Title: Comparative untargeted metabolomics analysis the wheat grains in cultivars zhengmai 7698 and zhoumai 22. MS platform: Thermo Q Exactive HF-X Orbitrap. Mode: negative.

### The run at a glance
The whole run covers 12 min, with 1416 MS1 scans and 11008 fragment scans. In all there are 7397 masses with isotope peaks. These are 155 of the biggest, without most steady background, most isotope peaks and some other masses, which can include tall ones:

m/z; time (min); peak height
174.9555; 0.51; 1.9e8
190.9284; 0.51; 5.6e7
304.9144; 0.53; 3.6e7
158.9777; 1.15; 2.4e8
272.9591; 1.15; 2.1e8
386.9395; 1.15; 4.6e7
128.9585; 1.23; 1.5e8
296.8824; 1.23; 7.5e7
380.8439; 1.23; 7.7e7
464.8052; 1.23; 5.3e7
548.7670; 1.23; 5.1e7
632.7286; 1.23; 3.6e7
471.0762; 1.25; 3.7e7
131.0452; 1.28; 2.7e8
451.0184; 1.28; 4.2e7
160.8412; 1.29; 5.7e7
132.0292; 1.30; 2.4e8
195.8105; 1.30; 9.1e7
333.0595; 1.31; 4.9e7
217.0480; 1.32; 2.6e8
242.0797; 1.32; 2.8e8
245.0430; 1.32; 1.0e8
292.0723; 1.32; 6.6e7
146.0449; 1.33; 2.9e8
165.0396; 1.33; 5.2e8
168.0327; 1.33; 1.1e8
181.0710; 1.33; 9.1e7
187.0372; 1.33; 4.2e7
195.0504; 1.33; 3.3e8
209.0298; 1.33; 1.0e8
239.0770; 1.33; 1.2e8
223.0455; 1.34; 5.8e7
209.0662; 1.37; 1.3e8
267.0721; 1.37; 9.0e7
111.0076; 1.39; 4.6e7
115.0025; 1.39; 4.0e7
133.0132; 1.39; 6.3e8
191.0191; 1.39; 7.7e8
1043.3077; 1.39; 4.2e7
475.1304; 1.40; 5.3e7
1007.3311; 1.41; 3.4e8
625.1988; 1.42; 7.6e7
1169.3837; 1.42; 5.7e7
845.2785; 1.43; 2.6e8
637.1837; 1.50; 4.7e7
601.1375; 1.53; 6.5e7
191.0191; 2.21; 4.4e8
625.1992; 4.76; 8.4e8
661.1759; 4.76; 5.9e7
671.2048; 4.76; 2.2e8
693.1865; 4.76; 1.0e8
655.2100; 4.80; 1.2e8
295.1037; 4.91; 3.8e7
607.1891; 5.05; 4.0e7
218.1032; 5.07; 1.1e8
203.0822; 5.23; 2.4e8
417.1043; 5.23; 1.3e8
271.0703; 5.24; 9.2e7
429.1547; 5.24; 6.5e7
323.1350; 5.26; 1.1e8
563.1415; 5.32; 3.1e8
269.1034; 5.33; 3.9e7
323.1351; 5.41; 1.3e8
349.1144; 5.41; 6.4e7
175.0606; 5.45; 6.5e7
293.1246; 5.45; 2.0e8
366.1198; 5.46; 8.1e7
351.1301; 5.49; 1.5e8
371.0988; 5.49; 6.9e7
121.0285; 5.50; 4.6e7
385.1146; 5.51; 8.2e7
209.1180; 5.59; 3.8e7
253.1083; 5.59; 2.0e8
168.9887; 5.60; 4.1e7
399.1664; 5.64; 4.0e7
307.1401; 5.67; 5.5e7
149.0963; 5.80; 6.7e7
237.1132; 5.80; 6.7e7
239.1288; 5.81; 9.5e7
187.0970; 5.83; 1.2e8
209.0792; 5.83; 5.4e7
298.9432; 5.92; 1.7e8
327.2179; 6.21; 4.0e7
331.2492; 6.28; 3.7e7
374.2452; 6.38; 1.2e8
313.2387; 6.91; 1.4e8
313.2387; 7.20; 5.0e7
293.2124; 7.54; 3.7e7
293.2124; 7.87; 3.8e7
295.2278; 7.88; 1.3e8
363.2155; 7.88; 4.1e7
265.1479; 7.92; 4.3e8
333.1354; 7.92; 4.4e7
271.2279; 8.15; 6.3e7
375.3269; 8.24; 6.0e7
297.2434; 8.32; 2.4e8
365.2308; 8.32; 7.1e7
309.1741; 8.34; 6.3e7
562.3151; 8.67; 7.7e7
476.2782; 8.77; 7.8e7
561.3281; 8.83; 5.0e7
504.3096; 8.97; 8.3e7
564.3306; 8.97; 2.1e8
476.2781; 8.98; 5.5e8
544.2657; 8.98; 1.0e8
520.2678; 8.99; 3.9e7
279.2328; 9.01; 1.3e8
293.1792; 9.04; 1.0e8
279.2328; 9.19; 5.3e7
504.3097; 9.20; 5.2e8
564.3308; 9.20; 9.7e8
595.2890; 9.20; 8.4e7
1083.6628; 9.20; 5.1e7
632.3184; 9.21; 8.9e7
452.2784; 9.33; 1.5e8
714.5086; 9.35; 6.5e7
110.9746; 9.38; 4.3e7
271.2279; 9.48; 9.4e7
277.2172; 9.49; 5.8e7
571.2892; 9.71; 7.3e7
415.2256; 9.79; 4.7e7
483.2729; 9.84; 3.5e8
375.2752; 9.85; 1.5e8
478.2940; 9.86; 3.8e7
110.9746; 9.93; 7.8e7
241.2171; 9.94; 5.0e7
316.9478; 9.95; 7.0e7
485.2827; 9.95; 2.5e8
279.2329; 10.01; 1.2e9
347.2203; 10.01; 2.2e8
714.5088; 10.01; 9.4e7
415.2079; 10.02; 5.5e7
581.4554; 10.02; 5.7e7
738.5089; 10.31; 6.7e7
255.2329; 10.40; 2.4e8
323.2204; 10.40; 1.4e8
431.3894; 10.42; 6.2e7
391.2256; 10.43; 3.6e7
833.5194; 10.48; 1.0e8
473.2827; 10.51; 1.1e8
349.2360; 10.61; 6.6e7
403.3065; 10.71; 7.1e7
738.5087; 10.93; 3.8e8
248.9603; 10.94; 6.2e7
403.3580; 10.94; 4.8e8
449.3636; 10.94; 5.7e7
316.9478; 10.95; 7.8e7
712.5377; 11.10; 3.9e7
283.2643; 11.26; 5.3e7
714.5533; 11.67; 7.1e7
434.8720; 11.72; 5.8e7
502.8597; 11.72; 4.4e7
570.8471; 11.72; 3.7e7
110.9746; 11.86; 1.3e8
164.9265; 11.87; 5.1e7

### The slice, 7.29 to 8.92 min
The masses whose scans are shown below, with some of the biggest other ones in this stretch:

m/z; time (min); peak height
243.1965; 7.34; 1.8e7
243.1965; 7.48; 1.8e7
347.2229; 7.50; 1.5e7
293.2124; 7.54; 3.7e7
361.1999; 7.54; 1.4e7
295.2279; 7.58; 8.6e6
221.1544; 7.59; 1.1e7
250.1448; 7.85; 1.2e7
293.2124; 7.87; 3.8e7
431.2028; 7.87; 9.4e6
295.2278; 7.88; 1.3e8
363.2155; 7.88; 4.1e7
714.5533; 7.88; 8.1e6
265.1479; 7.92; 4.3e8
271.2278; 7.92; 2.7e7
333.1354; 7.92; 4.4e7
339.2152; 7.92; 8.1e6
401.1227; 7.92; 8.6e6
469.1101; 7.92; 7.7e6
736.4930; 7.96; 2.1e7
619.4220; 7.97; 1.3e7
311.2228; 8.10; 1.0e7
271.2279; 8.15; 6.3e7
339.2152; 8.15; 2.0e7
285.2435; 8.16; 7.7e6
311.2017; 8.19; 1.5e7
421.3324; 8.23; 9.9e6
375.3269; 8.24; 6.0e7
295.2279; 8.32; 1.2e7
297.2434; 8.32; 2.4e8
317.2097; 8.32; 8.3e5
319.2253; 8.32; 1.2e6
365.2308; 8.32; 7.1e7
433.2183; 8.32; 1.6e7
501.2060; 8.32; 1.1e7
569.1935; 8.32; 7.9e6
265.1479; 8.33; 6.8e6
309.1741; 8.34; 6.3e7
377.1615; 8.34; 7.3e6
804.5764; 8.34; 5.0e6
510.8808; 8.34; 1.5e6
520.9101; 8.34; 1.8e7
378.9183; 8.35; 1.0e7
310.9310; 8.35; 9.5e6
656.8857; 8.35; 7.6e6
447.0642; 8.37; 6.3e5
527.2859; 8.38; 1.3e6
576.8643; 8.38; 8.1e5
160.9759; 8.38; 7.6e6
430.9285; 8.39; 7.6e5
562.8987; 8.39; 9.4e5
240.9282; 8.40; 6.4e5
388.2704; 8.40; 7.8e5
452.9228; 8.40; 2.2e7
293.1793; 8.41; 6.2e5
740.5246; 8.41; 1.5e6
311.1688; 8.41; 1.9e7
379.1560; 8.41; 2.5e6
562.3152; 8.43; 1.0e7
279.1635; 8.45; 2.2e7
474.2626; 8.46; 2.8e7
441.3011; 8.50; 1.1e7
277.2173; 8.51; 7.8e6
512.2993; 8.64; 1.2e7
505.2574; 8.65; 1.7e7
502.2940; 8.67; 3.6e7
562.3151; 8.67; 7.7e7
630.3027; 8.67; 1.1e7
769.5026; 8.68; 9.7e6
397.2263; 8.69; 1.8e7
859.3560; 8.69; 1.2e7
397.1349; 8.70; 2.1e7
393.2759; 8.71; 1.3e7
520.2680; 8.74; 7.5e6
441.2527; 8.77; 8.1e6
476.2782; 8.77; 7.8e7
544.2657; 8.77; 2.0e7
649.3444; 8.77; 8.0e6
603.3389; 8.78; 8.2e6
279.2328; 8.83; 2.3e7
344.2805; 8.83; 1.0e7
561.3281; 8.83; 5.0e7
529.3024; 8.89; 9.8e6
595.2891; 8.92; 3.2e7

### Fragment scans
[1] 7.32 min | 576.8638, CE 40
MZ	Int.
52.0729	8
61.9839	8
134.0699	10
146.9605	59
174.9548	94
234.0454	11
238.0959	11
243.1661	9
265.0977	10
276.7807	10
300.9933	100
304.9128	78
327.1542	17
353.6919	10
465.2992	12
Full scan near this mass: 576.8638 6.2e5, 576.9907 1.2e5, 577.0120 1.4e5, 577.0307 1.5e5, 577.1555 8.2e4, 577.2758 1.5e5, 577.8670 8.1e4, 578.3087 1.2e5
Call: Likely inorganic or metal-containing ion. (p = 0.80) The spectrum may be mixed.

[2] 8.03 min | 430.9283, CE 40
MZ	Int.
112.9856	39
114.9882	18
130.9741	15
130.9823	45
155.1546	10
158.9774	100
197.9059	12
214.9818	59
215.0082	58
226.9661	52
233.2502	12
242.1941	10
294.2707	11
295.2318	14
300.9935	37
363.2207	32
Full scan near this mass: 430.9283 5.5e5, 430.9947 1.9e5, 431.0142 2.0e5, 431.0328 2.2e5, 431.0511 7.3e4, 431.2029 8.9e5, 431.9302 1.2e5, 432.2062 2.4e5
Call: Likely inorganic or metal-containing ion. This scan alone may not settle the call. (p = 0.78) The spectrum may be mixed.

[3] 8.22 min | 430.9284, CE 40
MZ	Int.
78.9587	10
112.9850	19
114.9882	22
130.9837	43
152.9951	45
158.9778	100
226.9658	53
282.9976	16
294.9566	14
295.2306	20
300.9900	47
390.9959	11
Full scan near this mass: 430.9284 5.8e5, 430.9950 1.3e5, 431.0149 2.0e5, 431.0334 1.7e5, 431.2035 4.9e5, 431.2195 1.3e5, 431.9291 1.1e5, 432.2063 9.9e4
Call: Likely inorganic or metal-containing ion. (p = 0.80) The spectrum may be mixed.

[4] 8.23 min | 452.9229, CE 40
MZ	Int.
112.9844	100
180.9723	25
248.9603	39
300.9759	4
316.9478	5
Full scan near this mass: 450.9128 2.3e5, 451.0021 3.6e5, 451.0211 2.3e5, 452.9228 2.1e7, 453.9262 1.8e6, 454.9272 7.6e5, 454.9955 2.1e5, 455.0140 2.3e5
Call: Likely inorganic or metal-containing ion. (p = 0.80)

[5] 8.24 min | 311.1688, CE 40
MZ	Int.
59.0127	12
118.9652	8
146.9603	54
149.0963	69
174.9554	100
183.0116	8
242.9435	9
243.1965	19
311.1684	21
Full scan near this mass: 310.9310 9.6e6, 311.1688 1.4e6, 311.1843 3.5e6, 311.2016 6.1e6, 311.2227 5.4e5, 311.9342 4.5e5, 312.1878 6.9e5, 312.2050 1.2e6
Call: Composition C17H27O3S-; not identified further. This scan alone may not settle the call. The spectrum may be mixed.

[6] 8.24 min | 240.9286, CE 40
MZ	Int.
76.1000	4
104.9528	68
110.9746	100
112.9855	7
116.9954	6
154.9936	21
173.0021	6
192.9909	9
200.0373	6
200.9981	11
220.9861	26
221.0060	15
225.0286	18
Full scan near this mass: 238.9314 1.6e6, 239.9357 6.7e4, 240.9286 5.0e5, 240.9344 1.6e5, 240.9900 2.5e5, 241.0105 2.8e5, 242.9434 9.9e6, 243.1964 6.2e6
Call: Likely inorganic or metal-containing ion. (p = 0.80) The spectrum may be mixed.

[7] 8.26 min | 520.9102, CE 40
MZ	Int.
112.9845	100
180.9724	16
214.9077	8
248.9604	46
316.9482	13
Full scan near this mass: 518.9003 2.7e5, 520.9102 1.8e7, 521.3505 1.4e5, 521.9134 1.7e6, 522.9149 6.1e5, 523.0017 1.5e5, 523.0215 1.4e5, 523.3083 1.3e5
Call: Likely inorganic or metal-containing ion. (p = 0.80)

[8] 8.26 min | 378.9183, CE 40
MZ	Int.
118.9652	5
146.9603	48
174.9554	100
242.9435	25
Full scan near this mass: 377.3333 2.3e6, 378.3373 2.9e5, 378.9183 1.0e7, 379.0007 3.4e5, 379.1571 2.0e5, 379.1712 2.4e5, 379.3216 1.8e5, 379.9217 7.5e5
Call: Likely inorganic or metal-containing ion. (p = 0.80)

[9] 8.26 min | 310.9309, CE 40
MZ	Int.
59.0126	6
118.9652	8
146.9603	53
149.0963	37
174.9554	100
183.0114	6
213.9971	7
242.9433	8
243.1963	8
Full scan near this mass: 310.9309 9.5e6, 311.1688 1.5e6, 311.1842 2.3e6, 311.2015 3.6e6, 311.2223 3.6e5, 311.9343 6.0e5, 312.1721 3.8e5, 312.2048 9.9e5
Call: Likely inorganic or metal-containing ion. (p = 0.80)

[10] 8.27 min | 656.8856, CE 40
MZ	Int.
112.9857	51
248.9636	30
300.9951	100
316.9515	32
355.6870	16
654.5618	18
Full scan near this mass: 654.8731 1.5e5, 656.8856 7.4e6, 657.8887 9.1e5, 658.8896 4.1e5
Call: Likely inorganic or metal-containing ion. (p = 0.80)

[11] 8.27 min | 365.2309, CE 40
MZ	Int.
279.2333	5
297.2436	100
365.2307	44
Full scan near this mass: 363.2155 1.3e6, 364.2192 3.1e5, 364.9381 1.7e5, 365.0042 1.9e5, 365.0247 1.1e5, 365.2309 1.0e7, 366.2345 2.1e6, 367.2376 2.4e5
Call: Composition C19H34NaO5-; not identified further. Another ion of the same compound would help confirm this.

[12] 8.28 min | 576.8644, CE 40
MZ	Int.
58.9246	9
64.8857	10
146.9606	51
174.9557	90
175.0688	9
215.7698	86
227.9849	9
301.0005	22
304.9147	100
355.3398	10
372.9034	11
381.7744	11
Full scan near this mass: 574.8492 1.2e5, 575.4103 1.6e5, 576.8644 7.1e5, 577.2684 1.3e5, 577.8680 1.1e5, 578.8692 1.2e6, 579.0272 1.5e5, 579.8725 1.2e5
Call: Likely inorganic or metal-containing ion. (p = 0.80)

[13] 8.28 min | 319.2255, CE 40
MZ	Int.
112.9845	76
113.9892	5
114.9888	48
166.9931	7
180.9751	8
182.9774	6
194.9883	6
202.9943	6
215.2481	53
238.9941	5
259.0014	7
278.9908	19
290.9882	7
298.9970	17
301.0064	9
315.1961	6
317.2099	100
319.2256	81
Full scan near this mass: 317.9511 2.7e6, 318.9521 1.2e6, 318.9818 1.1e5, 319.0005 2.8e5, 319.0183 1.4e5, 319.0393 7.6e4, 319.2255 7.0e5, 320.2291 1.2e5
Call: Ion formula probably C20H31O3-. Some main peaks are unassigned, so the spectrum may be mixed. The spectrum may be mixed.

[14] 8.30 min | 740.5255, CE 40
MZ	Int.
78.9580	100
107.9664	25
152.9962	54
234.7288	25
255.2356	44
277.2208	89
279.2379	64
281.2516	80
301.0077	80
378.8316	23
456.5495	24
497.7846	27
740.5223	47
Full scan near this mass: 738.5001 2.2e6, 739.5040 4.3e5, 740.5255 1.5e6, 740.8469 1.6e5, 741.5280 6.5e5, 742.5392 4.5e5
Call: C41H75NO8P-; most likely C41H76NO8P as [M-H]-. No structure assigned. Some main peaks are unassigned, so the spectrum may be mixed.

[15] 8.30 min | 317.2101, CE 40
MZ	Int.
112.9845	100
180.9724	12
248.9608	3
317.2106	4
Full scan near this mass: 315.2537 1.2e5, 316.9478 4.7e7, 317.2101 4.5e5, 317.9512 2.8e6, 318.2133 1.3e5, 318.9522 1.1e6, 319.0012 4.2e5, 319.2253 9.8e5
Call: Composition C18H30NaO3-; not identified further. Another ion of the same compound would help confirm this. Some main peaks are unassigned, so the spectrum may be mixed. The spectrum may be mixed.

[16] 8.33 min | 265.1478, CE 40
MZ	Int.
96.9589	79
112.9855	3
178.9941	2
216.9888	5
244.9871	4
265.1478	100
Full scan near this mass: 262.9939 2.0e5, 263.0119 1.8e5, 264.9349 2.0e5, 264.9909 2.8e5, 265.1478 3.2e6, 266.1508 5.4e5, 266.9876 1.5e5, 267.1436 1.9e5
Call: Formula candidates: C12H25O4S-, score 0.68. If right, neutral C12H26O4S, [M-H]-.

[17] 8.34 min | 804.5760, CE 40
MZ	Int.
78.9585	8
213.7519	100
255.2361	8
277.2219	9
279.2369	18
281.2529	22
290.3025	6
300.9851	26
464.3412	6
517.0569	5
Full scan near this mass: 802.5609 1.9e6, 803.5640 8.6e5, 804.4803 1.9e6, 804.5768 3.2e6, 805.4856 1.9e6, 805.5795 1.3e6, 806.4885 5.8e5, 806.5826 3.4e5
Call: Ion formula probably C43H83NO10P-. Some main peaks are unassigned, so the spectrum may be mixed.

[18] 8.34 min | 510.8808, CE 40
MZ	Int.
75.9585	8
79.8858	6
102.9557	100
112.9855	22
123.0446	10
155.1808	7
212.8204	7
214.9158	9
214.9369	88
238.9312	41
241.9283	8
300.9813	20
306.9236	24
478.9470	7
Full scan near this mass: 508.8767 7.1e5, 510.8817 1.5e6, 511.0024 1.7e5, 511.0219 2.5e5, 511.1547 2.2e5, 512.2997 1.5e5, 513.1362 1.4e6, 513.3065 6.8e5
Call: Likely inorganic or metal-containing ion. This scan alone may not settle the call. (p = 0.78)

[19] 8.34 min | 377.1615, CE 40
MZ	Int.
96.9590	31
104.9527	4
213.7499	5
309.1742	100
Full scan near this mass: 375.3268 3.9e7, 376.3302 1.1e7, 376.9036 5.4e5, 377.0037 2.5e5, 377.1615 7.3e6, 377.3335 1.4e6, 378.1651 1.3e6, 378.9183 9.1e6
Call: Composition C15H30NaO7S-; not identified further. Another ion of the same compound would help confirm this.

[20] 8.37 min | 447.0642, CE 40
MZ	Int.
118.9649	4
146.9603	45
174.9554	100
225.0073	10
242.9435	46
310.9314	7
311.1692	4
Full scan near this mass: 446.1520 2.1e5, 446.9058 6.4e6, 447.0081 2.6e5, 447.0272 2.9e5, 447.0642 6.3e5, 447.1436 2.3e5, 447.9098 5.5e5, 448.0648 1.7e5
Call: Likely inorganic or metal-containing ion. (p = 0.80) The spectrum may be mixed.

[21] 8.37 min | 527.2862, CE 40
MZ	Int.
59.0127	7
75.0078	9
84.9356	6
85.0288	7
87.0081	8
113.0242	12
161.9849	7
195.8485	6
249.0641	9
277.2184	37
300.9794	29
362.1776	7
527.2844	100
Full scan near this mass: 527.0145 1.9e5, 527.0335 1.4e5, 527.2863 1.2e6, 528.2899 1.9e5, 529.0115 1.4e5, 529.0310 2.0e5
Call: Unassigned.

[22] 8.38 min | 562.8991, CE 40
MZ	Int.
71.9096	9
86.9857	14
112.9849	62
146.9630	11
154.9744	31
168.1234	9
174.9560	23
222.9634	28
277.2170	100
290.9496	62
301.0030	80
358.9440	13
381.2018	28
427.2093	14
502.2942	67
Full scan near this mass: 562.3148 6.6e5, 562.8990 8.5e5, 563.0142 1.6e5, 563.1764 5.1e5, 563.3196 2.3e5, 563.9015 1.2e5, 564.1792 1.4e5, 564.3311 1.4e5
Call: Likely inorganic or metal-containing ion. This scan alone may not settle the call. (p = 0.78) The spectrum may be mixed.

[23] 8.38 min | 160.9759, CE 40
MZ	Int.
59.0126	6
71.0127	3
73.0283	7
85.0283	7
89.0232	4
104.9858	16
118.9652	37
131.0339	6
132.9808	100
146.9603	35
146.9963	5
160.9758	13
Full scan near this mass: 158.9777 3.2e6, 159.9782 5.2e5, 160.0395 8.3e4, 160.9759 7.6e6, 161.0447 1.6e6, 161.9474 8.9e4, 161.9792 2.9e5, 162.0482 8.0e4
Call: Neutral losses: CO to 132.9808, C2H2O to 118.9652.

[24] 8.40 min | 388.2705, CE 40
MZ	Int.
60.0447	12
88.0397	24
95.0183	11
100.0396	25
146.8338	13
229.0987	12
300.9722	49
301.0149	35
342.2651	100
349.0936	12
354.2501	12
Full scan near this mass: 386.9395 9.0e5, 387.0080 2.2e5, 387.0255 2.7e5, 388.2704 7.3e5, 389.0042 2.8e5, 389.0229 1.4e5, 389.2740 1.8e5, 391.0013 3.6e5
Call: Ion formula probably C20H38NO6-. Another ion of the same compound would help confirm this.

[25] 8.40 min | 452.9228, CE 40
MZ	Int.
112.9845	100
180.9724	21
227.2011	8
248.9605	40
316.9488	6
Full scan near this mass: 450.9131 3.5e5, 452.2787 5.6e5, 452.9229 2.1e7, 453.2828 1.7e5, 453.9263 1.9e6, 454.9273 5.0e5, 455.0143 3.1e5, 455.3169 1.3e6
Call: Likely inorganic or metal-containing ion. (p = 0.80)

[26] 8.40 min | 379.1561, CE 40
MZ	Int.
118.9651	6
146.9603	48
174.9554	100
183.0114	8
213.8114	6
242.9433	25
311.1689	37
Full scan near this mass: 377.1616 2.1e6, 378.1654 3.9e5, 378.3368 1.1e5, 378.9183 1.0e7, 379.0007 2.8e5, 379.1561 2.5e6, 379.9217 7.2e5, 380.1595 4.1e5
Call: Composition C18H28NaO5S-; not identified further. Another ion of the same compound would help confirm this. Some main peaks are unassigned, so the spectrum may be mixed. The spectrum may be mixed.

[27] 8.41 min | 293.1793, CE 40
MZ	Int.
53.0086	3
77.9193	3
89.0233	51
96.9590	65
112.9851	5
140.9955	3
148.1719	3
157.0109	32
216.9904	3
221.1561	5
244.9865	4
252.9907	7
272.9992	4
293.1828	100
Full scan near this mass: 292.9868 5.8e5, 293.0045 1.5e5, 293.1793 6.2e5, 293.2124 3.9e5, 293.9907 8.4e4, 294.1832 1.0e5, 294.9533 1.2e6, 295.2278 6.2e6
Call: Formula candidates: C14H29O4S-, score 0.71. If right, neutral C14H30O4S, [M-H]-. Assuming C14H29O4S-: fragments: 221.1561 C11H25O2S-, 96.9590 HO4S-, 89.0233 C3H5O3-. The spectrum may be mixed.

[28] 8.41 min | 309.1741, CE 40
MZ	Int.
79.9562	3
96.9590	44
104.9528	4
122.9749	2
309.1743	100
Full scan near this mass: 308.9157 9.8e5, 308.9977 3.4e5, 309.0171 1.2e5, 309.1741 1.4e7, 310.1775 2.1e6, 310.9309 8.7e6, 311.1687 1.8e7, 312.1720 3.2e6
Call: Formula candidates: C14H29O5S-, score 0.84. Assuming C14H29O5S-: assigned ions: 122.9749 C2H3O4S-, 96.9590 HO4S-.

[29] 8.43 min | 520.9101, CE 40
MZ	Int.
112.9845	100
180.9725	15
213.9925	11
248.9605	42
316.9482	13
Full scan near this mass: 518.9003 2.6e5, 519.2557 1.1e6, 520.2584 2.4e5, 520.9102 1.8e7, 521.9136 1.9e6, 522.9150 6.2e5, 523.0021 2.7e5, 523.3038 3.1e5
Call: Likely inorganic or metal-containing ion. (p = 0.80)

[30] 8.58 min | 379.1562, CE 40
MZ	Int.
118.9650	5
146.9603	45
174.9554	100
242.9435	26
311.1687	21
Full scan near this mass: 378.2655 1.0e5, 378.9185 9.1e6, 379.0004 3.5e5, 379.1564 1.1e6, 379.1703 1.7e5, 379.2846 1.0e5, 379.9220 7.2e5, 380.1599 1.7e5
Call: Composition C18H28NaO5S-; not identified further. Another ion of the same compound would help confirm this. Some main peaks are unassigned, so the spectrum may be mixed. The spectrum may be mixed.

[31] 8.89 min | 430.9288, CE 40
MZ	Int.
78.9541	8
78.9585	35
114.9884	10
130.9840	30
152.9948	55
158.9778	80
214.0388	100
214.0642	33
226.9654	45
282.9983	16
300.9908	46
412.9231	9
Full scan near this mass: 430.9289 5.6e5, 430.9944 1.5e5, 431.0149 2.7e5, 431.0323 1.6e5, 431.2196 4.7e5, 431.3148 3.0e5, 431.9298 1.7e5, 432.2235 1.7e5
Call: Likely inorganic or metal-containing ion. This scan alone may not settle the call. (p = 0.78) The spectrum may be mixed.

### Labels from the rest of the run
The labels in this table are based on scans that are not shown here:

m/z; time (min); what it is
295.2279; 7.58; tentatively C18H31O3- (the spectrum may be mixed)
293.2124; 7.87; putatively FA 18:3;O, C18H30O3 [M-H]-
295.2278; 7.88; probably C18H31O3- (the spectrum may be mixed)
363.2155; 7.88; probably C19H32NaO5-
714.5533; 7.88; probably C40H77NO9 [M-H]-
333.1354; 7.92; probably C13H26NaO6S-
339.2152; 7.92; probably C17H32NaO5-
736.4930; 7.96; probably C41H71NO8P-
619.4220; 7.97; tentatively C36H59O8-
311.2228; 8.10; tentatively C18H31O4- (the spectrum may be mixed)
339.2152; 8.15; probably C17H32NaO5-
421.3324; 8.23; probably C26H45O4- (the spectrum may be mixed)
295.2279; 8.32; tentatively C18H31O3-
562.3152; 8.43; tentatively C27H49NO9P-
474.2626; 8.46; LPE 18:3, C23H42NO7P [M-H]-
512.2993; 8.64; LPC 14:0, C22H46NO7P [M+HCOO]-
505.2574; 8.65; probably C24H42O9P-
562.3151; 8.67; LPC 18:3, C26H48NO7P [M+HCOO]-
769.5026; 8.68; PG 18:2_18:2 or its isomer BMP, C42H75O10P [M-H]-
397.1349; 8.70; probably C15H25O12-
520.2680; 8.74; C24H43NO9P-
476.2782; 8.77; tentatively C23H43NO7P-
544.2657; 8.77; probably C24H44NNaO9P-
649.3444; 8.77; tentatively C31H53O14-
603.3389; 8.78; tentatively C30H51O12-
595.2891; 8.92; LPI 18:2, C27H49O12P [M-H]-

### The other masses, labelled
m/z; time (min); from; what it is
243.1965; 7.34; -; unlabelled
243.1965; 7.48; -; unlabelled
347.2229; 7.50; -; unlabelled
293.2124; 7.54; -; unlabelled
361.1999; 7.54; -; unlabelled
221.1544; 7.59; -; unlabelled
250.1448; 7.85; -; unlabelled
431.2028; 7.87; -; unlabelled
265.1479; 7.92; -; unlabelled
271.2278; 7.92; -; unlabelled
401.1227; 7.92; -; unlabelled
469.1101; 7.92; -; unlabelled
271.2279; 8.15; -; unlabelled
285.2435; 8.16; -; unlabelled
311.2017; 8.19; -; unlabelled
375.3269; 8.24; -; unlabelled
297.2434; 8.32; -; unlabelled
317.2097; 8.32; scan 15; probably C18H30NaO3- (the spectrum may be mixed)
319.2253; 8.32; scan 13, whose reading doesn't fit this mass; unlabelled
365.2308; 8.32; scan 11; probably C19H34NaO5-
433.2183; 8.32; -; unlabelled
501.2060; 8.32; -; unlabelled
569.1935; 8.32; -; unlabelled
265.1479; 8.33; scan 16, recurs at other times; unlabelled (perhaps background, or a peak's tail)
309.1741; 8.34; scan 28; unlabelled
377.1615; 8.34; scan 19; probably C15H30NaO7S-
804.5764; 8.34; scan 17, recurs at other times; tentatively C43H83NO10P- (the spectrum may be mixed) (perhaps background, or a peak's tail)
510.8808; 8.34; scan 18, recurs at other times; probably an inorganic or metal-containing ion (perhaps background, or a peak's tail)
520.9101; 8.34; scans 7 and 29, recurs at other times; probably an inorganic or metal-containing ion (perhaps background, or a peak's tail)
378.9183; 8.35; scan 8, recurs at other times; probably an inorganic or metal-containing ion (perhaps background, or a peak's tail)
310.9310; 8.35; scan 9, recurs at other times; probably an inorganic or metal-containing ion (perhaps background, or a peak's tail)
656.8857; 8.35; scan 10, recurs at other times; probably an inorganic or metal-containing ion (perhaps background, or a peak's tail)
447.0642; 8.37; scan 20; probably an inorganic or metal-containing ion
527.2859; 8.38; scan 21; unlabelled
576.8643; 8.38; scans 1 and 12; probably an inorganic or metal-containing ion
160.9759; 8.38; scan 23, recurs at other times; unlabelled (perhaps background, or a peak's tail)
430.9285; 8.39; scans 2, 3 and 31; probably an inorganic or metal-containing ion
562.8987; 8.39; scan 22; probably an inorganic or metal-containing ion
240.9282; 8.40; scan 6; probably an inorganic or metal-containing ion
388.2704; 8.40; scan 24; tentatively C20H38NO6-
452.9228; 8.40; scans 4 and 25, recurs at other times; probably an inorganic or metal-containing ion (perhaps background, or a peak's tail)
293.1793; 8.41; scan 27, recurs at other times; unlabelled (perhaps background, or a peak's tail)
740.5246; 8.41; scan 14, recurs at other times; probably C41H76NO8P [M-H]- (the spectrum may be mixed) (perhaps background, or a peak's tail)
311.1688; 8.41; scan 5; probably C17H27O3S- (the spectrum may be mixed)
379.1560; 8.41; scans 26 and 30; probably C18H28NaO5S- (the spectrum may be mixed)
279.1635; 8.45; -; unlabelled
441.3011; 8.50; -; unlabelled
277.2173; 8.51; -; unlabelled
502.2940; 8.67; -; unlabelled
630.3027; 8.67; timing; probably [M+HCOO+HCOONa]- of the molecule that gives 562.3151 (LPC 18:3)
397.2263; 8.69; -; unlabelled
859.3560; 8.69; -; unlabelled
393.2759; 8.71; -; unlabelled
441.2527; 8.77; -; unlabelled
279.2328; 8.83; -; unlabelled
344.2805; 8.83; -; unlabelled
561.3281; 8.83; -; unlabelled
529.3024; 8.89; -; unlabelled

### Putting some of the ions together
- At 8.67 min, 2 masses probably come from one molecule, LPC 18:3 (C26H48NO7P): 562.3151 [M+HCOO]- and 630.3027 [M+HCOO+HCOONa]-.